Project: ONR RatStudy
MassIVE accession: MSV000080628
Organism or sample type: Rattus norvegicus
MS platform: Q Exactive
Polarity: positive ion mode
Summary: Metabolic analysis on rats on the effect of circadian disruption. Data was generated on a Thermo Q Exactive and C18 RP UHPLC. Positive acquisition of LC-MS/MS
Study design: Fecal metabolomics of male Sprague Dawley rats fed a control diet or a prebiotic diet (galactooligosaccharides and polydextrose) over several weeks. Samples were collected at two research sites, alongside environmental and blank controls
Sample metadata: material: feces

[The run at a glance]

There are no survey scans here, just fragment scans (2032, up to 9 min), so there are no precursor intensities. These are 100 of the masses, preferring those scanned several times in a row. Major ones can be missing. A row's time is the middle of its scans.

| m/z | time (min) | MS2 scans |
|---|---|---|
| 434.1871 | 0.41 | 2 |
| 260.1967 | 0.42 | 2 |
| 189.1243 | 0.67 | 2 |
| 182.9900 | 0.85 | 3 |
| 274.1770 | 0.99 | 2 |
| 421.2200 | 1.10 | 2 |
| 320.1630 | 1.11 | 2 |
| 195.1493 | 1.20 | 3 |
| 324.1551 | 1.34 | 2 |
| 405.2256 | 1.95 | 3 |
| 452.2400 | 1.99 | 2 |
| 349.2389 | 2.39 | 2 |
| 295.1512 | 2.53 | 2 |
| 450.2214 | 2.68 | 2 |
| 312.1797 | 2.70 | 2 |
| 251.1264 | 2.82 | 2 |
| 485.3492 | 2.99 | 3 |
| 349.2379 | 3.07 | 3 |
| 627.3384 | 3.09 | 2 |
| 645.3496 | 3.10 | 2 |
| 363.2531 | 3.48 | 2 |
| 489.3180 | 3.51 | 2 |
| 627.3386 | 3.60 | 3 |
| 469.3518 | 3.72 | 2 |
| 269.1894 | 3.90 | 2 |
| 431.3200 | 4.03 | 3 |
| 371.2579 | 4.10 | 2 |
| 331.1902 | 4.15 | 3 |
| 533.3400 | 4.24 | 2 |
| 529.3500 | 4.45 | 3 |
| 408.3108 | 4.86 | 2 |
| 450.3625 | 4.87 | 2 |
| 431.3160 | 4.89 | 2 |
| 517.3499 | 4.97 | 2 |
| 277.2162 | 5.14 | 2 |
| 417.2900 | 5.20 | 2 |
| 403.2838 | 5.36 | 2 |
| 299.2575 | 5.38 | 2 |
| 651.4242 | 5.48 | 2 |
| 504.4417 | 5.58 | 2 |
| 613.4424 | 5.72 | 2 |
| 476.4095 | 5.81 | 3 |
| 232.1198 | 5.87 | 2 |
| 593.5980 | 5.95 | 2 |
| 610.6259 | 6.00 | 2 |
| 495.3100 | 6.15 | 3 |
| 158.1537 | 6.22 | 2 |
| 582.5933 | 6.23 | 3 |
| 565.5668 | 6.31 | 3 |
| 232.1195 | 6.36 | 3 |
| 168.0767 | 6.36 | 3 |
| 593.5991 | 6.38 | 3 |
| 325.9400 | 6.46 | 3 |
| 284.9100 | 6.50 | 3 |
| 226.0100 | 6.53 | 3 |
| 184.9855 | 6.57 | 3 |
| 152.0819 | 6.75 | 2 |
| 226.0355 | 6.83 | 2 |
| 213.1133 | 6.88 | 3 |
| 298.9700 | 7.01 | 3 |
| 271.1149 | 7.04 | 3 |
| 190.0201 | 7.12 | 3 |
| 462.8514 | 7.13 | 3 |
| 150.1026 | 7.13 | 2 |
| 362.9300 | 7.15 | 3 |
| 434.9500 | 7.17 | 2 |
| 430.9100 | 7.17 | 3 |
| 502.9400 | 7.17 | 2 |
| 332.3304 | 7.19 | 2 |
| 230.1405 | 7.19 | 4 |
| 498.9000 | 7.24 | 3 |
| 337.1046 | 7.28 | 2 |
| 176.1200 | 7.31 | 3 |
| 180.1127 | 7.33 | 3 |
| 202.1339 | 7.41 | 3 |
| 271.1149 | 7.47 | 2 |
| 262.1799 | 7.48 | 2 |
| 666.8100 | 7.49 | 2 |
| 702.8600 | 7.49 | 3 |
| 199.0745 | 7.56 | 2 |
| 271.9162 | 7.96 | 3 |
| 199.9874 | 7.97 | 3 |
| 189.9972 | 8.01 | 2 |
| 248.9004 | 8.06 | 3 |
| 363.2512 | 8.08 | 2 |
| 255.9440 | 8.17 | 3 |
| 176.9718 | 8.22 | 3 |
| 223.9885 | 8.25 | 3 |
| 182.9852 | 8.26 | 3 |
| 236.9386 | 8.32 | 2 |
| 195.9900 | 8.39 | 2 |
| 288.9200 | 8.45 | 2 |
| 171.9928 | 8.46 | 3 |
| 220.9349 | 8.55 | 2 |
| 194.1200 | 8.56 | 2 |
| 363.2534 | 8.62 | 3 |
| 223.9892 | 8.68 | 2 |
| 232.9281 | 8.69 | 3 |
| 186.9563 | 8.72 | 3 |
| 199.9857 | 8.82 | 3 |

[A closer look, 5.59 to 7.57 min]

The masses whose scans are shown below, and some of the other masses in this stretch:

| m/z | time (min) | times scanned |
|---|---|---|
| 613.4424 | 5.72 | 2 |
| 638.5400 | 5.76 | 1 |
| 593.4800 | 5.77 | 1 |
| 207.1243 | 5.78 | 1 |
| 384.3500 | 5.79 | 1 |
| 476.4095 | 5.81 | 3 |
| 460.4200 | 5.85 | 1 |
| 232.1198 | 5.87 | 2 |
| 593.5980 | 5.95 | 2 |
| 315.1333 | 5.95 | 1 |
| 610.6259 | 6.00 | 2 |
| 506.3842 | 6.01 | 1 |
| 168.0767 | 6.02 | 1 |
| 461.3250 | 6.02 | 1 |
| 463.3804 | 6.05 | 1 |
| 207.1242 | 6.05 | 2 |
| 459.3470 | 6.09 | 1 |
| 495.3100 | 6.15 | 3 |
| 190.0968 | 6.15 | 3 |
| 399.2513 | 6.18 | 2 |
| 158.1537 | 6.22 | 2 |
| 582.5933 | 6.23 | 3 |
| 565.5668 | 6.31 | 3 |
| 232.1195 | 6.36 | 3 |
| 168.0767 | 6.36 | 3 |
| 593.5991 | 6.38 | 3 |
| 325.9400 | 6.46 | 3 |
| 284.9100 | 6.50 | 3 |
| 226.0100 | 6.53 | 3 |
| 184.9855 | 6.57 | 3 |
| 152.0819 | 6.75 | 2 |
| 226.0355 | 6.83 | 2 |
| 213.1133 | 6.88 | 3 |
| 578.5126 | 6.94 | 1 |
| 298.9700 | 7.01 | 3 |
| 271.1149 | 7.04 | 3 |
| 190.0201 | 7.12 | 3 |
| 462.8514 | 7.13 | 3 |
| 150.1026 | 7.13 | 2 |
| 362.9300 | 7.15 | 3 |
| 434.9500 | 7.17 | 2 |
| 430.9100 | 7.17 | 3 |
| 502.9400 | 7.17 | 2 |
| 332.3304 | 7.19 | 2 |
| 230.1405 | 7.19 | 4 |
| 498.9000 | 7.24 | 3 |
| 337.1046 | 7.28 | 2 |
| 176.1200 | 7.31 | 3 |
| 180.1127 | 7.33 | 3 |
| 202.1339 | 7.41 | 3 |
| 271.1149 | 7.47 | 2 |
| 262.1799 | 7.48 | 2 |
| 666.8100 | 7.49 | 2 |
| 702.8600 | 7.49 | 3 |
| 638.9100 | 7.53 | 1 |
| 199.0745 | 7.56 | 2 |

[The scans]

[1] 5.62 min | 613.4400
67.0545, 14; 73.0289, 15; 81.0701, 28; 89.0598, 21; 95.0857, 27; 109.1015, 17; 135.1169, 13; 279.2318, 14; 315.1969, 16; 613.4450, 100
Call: Ion C36H62NaO6+, likely [M+Na]+ of C36H62O6; structure open.
Peaks: m/z 613.4450 C36H62NaO6+ precursor; m/z 315.1969 C20H27O3+; m/z 279.2318 C18H31O2+; m/z 135.1169 C10H15+; m/z 109.1015 C8H13+; m/z 95.0857 C7H11+; m/z 81.0701 C6H9+; m/z 73.0289 C3H5O2+; m/z 67.0545 C5H7+

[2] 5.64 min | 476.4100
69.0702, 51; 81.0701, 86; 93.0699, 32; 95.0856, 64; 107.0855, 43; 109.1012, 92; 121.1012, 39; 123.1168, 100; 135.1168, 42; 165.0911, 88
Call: Ion C30H54NO3+, likely [M+NH4]+ of C30H50O3; structure open. Class: Prenol lipids.
Peaks: m/z 165.0911 C10H13O2+; m/z 135.1168 C10H15+; m/z 123.1168 C9H15+; m/z 121.1012 C9H13+; m/z 109.1012 C8H13+; m/z 107.0855 C8H11+; m/z 95.0856 C7H11+; m/z 93.0699 C7H9+; m/z 81.0701 C6H9+; m/z 69.0702 C5H9+

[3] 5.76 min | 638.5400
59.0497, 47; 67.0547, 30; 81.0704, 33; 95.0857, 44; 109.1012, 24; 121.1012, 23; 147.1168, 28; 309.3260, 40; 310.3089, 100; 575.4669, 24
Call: By mass alone: 147.1168 C11H15+, 121.1012 C9H13+, 109.1012 C8H13+, 95.0857 C7H11+, 81.0704 C6H9+, 67.0547 C5H7+, 59.0497 C3H7O+. Formula: undetermined. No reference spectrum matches.

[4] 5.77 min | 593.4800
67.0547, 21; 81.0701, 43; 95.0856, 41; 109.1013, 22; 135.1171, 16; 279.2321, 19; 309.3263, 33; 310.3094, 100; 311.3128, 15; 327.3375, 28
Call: Ion formula probably C36H65O6+.
Peaks: m/z 279.2321 C18H31O2+; m/z 135.1171 C10H15+; m/z 109.1013 C8H13+; m/z 95.0856 C7H11+; m/z 81.0701 C6H9+; m/z 67.0547 C5H7+

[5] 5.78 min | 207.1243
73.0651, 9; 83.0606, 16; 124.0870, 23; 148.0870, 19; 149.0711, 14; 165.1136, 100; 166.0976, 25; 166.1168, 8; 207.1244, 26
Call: Ion C10H15N4O+, likely [M+H]+ of C10H14N4O; structure open.
Peaks: m/z 207.1244 C10H15N4O+ precursor; m/z 166.0976 C8H12N3O+ loss of C2H3N; m/z 165.1136 C8H13N4+ loss of C2H2O; m/z 149.0711 C8H9N2O+ loss of C2H6N2; m/z 148.0870 C8H10N3+ loss of C2H5NO; m/z 124.0870 C6H10N3+ loss of C4H5NO; m/z 83.0606 C4H7N2+; m/z 73.0651 C4H9O+

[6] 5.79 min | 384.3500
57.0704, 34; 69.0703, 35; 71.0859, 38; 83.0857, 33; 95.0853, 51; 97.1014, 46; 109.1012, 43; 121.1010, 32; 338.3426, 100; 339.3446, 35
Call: By mass alone: 121.1010 C9H13+, 109.1012 C8H13+, 97.1014 C7H13+, 95.0853 C7H11+, 83.0857 C6H11+, 71.0859 C5H11+, 69.0703 C5H9+, 57.0704 C4H9+. Formula: undetermined. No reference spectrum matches.

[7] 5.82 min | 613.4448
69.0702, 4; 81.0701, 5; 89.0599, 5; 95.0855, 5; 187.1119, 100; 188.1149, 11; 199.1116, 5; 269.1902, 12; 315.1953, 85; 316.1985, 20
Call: Ion formula C38H61O6+; adduct and structure open.
Peaks: m/z 315.1953 C20H27O3+; m/z 269.1902 C19H25O+; m/z 199.1116 C14H15O+; m/z 187.1119 C13H15O+; m/z 95.0855 C7H11+; m/z 81.0701 C6H9+; m/z 69.0702 C5H9+

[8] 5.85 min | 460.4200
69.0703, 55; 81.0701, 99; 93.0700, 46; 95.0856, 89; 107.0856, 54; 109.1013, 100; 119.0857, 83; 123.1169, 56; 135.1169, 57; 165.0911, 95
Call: By mass alone: 135.1169 C10H15+, 123.1169 C9H15+, 119.0857 C9H11+, 109.1013 C8H13+, 107.0856 C8H11+, 95.0856 C7H11+, 93.0700 C7H9+, 81.0701 C6H9+, 69.0703 C5H9+. Formula: undetermined. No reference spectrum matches.

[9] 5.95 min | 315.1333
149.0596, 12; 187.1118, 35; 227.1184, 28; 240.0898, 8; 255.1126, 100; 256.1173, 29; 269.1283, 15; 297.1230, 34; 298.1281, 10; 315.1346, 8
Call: Ion C17H19N2O4+, likely [M+H]+ of C17H18N2O4; structure open.
Peaks: m/z 315.1346 C17H19N2O4+ precursor; m/z 297.1230 C17H17N2O3+ loss of H2O; m/z 269.1283 C16H17N2O2+ loss of CH2O2; m/z 255.1126 C15H15N2O2+ loss of C2H4O2; m/z 227.1184 C14H15N2O+ loss of C3H4O3; m/z 187.1118 C13H15O+; m/z 149.0596 C9H9O2+

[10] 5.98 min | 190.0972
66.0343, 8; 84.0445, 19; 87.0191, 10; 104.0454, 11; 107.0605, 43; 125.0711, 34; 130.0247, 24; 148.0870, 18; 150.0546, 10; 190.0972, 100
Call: Ion C10H12N3O+, likely [M+H]+ of C10H11N3O; structure open.
Peaks: m/z 190.0972 C10H12N3O+ precursor; m/z 148.0870 C8H10N3+ loss of C2H2O; m/z 125.0711 C6H9N2O+ loss of C4H3N; m/z 107.0605 C6H7N2+ loss of C4H5NO; m/z 84.0445 C4H6NO+; m/z 66.0343 C4H4N+
Candidates for C10H11N3O [M+H]+, with the chance of each: Cc1cc(C)n2c(=O)cc(C)nc2n1 (in silico), p=0.22; other, p=0.78

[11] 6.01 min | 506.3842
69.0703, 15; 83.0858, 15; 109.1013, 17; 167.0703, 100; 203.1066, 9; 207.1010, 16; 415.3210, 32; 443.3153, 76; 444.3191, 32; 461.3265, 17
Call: Ion formula probably C30H52NO5+.
Peaks: m/z 461.3265 C28H45O5+ loss of C2H7N; m/z 443.3153 C28H43O4+; m/z 415.3210 C27H43O3+ loss of C3H9NO2; m/z 207.1010 C12H15O3+; m/z 203.1066 C13H15O2+; m/z 167.0703 C9H11O3+; m/z 109.1013 C8H13+; m/z 83.0858 C6H11+; m/z 69.0703 C5H9+

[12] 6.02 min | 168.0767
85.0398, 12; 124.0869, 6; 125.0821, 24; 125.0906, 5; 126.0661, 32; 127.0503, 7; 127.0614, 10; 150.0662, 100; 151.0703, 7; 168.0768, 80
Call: Ion C7H10N3O2+, likely [M+H]+ of C7H9N3O2; structure open.
Peaks: m/z 168.0768 C7H10N3O2+ precursor; m/z 150.0662 C7H8N3O+ loss of H2O; m/z 127.0503 C5H7N2O2+ loss of C2H3N; m/z 126.0661 C5H8N3O+ loss of C2H2O; m/z 124.0869 C6H10N3+ loss of CO2; m/z 85.0398 C3H5N2O+ loss of C4H5NO
Candidates for C7H9N3O2 [M+H]+, with the chance of each: N-(6-methoxypyrimidin-4-yl)acetamide, COc1cc(NC(C)=O)ncn1, p=0.06; CC(=O)c1c(N)nc(C)[nH]c1=O (in silico), p=0.04; N-(2-methyl-6-oxo-1H-pyrimidin-4-yl)acetamide, CC(=O)Nc1cc(=O)[nH]c(C)n1 (in silico), p=0.03; other, p=0.87

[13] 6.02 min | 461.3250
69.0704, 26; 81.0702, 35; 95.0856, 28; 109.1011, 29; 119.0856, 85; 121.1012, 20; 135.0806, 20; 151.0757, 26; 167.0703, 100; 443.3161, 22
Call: Ion formula C28H45O5+; adduct and structure open. Class: Prenol lipids.
Peaks: m/z 443.3161 C28H43O4+ loss of H2O; m/z 167.0703 C9H11O3+; m/z 151.0757 C9H11O2+; m/z 135.0806 C9H11O+; m/z 121.1012 C9H13+; m/z 119.0856 C9H11+; m/z 109.1011 C8H13+; m/z 95.0856 C7H11+; m/z 81.0702 C6H9+; m/z 69.0704 C5H9+

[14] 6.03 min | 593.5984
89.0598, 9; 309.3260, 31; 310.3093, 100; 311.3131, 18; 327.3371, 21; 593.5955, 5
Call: Ion formula C38H77N2O2+; adduct and structure open. Class: Fatty Acyls.
Peaks: m/z 593.5955 C38H77N2O2+ precursor; m/z 327.3371 C20H43N2O+; m/z 310.3093 C20H40NO+; m/z 309.3260 C20H41N2+

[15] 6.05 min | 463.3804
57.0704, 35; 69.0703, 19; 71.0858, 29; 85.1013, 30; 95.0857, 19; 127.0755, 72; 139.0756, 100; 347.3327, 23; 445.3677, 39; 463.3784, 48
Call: Ion formula C29H51O4+; adduct and structure open.
Peaks: m/z 463.3784 C29H51O4+ precursor; m/z 445.3677 C29H49O3+ loss of H2O; m/z 347.3327 C24H43O+; m/z 139.0756 C8H11O2+; m/z 127.0755 C7H11O2+; m/z 95.0857 C7H11+; m/z 85.1013 C6H13+; m/z 71.0858 C5H11+; m/z 69.0703 C5H9+; m/z 57.0704 C4H9+
Candidates for C29H50O4 [M+H]+, with the chance of each: CC1=C(C)C(=O)C2(CCC(C)(O)CCCC(C)CCCC(C)CCCC(C)C)OC2(C)C1=O, p=0.13; Alpha-Tocospiro A, CC(=O)C1(O)C(C)=C(C)C(=O)C12CCC(C)(CCCC(C)CCCC(C)CCCC(C)C)O2, p=0.13; CC1=C(CCC(C)(O)CCCC(C)CCCC(C)CCCC(C)C)C(=O)C2(C)OC2(C)C1=O, p=0.10; CC1=C2CCC(C)(CCCC(C)CCCC(C)CCCC(C)C)OC23OC3(C)C(C)(O)C1=O, p=0.08; CC1=C(C)C(=O)C2(C)OC(C)(CCCC(C)CCCC(C)CCCC(C)C)CCC2(O)C1=O, p=0.07; other, p=0.49

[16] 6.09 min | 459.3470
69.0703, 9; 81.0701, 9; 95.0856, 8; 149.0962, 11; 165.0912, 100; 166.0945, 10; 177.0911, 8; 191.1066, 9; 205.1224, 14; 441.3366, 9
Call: Ion formula C29H47O4+; adduct and structure open. Class: Prenol lipids.
Peaks: m/z 441.3366 C29H45O3+ loss of H2O; m/z 205.1224 C13H17O2+; m/z 191.1066 C12H15O2+; m/z 177.0911 C11H13O2+; m/z 165.0912 C10H13O2+; m/z 149.0962 C10H13O+; m/z 95.0856 C7H11+; m/z 81.0701 C6H9+; m/z 69.0703 C5H9+

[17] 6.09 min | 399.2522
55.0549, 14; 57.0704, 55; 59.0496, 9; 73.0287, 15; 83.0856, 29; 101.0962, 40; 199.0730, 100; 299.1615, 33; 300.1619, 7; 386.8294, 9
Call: C18H39O7P, seen as [M+H]+; assigned to Tri(butoxyethyl)phosphate, CCCCOCCOP(=O)(OCCOCCCC)OCCOCCCC. Class: Organic phosphoric acids and derivatives.
Peaks: m/z 299.1615 C12H28O6P+ (*OP(=O)(OCCOCCCC)OCCOCCCC); m/z 199.0730 C6H16O5P+; m/z 101.0962 C6H13O+ (*CCOCCCC); m/z 83.0856 C6H11+; m/z 73.0287 C3H5O2+; m/z 59.0496 C3H7O+; m/z 57.0704 C4H9+ (*CCCC); m/z 55.0549 C4H7+
Candidates for C18H39O7P [M+H]+, with the chance of each: Tri(butoxyethyl)phosphate, CCCCOCCOP(=O)(OCCOCCCC)OCCOCCCC, p=0.94; other, p=0.06

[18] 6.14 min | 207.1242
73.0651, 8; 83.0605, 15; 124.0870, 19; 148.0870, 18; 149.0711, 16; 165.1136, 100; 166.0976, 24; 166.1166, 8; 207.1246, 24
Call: Ion C10H15N4O+, likely [M+H]+ of C10H14N4O; structure open.
Peaks: m/z 207.1246 C10H15N4O+ precursor; m/z 166.0976 C8H12N3O+ loss of C2H3N; m/z 165.1136 C8H13N4+ loss of C2H2O; m/z 149.0711 C8H9N2O+ loss of C2H6N2; m/z 148.0870 C8H10N3+ loss of C2H5NO; m/z 124.0870 C6H10N3+ loss of C4H5NO; m/z 83.0605 C4H7N2+; m/z 73.0651 C4H9O+

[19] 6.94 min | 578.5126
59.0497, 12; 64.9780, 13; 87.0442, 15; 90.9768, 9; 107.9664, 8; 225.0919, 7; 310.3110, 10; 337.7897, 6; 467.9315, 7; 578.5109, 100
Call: Ion formula C34H69NNaO4+; adduct and structure open. Another ion of the same compound would help confirm this.

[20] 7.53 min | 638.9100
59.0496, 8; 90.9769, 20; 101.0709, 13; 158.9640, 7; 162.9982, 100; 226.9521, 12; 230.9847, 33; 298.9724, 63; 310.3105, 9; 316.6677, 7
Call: Reads as inorganic or metal-containing ion.

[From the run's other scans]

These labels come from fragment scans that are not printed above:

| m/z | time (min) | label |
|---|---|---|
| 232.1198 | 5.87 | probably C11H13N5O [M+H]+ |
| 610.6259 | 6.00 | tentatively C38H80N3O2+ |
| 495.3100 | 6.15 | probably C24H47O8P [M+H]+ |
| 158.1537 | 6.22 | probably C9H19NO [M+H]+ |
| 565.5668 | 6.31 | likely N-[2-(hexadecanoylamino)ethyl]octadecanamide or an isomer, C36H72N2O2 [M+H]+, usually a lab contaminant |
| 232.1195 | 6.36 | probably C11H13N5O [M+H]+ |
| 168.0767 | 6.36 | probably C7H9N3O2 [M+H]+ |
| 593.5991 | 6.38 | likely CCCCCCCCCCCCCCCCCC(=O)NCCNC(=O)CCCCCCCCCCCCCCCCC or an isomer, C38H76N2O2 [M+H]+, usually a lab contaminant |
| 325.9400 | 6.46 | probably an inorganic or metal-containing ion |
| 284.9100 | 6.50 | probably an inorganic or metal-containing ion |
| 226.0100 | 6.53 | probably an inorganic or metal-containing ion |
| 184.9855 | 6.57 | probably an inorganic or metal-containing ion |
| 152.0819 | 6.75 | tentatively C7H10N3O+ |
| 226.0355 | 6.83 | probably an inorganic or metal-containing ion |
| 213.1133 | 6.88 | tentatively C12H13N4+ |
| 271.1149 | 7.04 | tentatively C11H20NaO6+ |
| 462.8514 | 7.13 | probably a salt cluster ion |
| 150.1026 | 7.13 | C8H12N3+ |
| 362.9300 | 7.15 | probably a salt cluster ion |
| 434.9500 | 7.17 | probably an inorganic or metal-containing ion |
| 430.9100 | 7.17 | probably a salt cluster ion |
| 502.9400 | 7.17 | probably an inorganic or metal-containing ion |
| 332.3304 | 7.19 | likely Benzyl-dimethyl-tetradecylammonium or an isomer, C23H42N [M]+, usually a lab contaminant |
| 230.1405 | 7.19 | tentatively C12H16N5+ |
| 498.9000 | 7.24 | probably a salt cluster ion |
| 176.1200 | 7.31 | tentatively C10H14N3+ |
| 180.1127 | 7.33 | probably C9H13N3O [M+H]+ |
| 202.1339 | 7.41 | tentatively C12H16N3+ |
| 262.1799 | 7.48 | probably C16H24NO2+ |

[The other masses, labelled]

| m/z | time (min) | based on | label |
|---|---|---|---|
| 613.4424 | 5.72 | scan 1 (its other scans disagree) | probably C36H62O6 [M+Na]+ |
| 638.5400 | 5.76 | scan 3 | unknown |
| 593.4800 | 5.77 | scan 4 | tentatively C36H65O6+ |
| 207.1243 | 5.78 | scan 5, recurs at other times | probably C10H14N4O [M+H]+ (perhaps background, or a peak's tail) |
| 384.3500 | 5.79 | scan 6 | unknown |
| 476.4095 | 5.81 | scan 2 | probably C30H50O3 [M+NH4]+ |
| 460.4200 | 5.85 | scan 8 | unknown |
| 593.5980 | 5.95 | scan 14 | C38H77N2O2+ |
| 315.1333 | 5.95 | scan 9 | probably C17H18N2O4 [M+H]+ |
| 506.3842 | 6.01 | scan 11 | tentatively C30H52NO5+ |
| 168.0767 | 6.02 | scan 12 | probably C7H9N3O2 [M+H]+ |
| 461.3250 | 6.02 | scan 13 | C28H45O5+ |
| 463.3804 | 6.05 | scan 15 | C29H51O4+ |
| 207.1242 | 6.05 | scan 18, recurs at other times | probably C10H14N4O [M+H]+ (perhaps background, or a peak's tail) |
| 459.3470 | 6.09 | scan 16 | C29H47O4+ |
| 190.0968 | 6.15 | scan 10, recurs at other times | probably C10H11N3O [M+H]+ (perhaps background, or a peak's tail) |
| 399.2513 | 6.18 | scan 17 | Tri(butoxyethyl)phosphate, C18H39O7P [M+H]+, usually a lab contaminant |
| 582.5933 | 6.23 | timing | probably [M+NH4]+ of the molecule that gives 565.5668 (likely N-[2-(hexadecanoylamino)ethyl]octadecanamide or an isomer), usually a lab contaminant |
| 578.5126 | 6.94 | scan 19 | probably C34H69NNaO4+ |
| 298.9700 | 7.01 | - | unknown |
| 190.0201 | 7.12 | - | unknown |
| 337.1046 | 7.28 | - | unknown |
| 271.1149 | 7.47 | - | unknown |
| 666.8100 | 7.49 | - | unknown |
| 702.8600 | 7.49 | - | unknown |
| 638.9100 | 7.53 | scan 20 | probably an inorganic or metal-containing ion |
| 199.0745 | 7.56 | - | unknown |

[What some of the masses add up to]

- At 6.31 min, 2 masses probably come from one molecule, likely N-[2-(hexadecanoylamino)ethyl]octadecanamide or an isomer (C36H72N2O2), usually a lab contaminant: 565.5668 [M+H]+ and 582.5933 [M+NH4]+.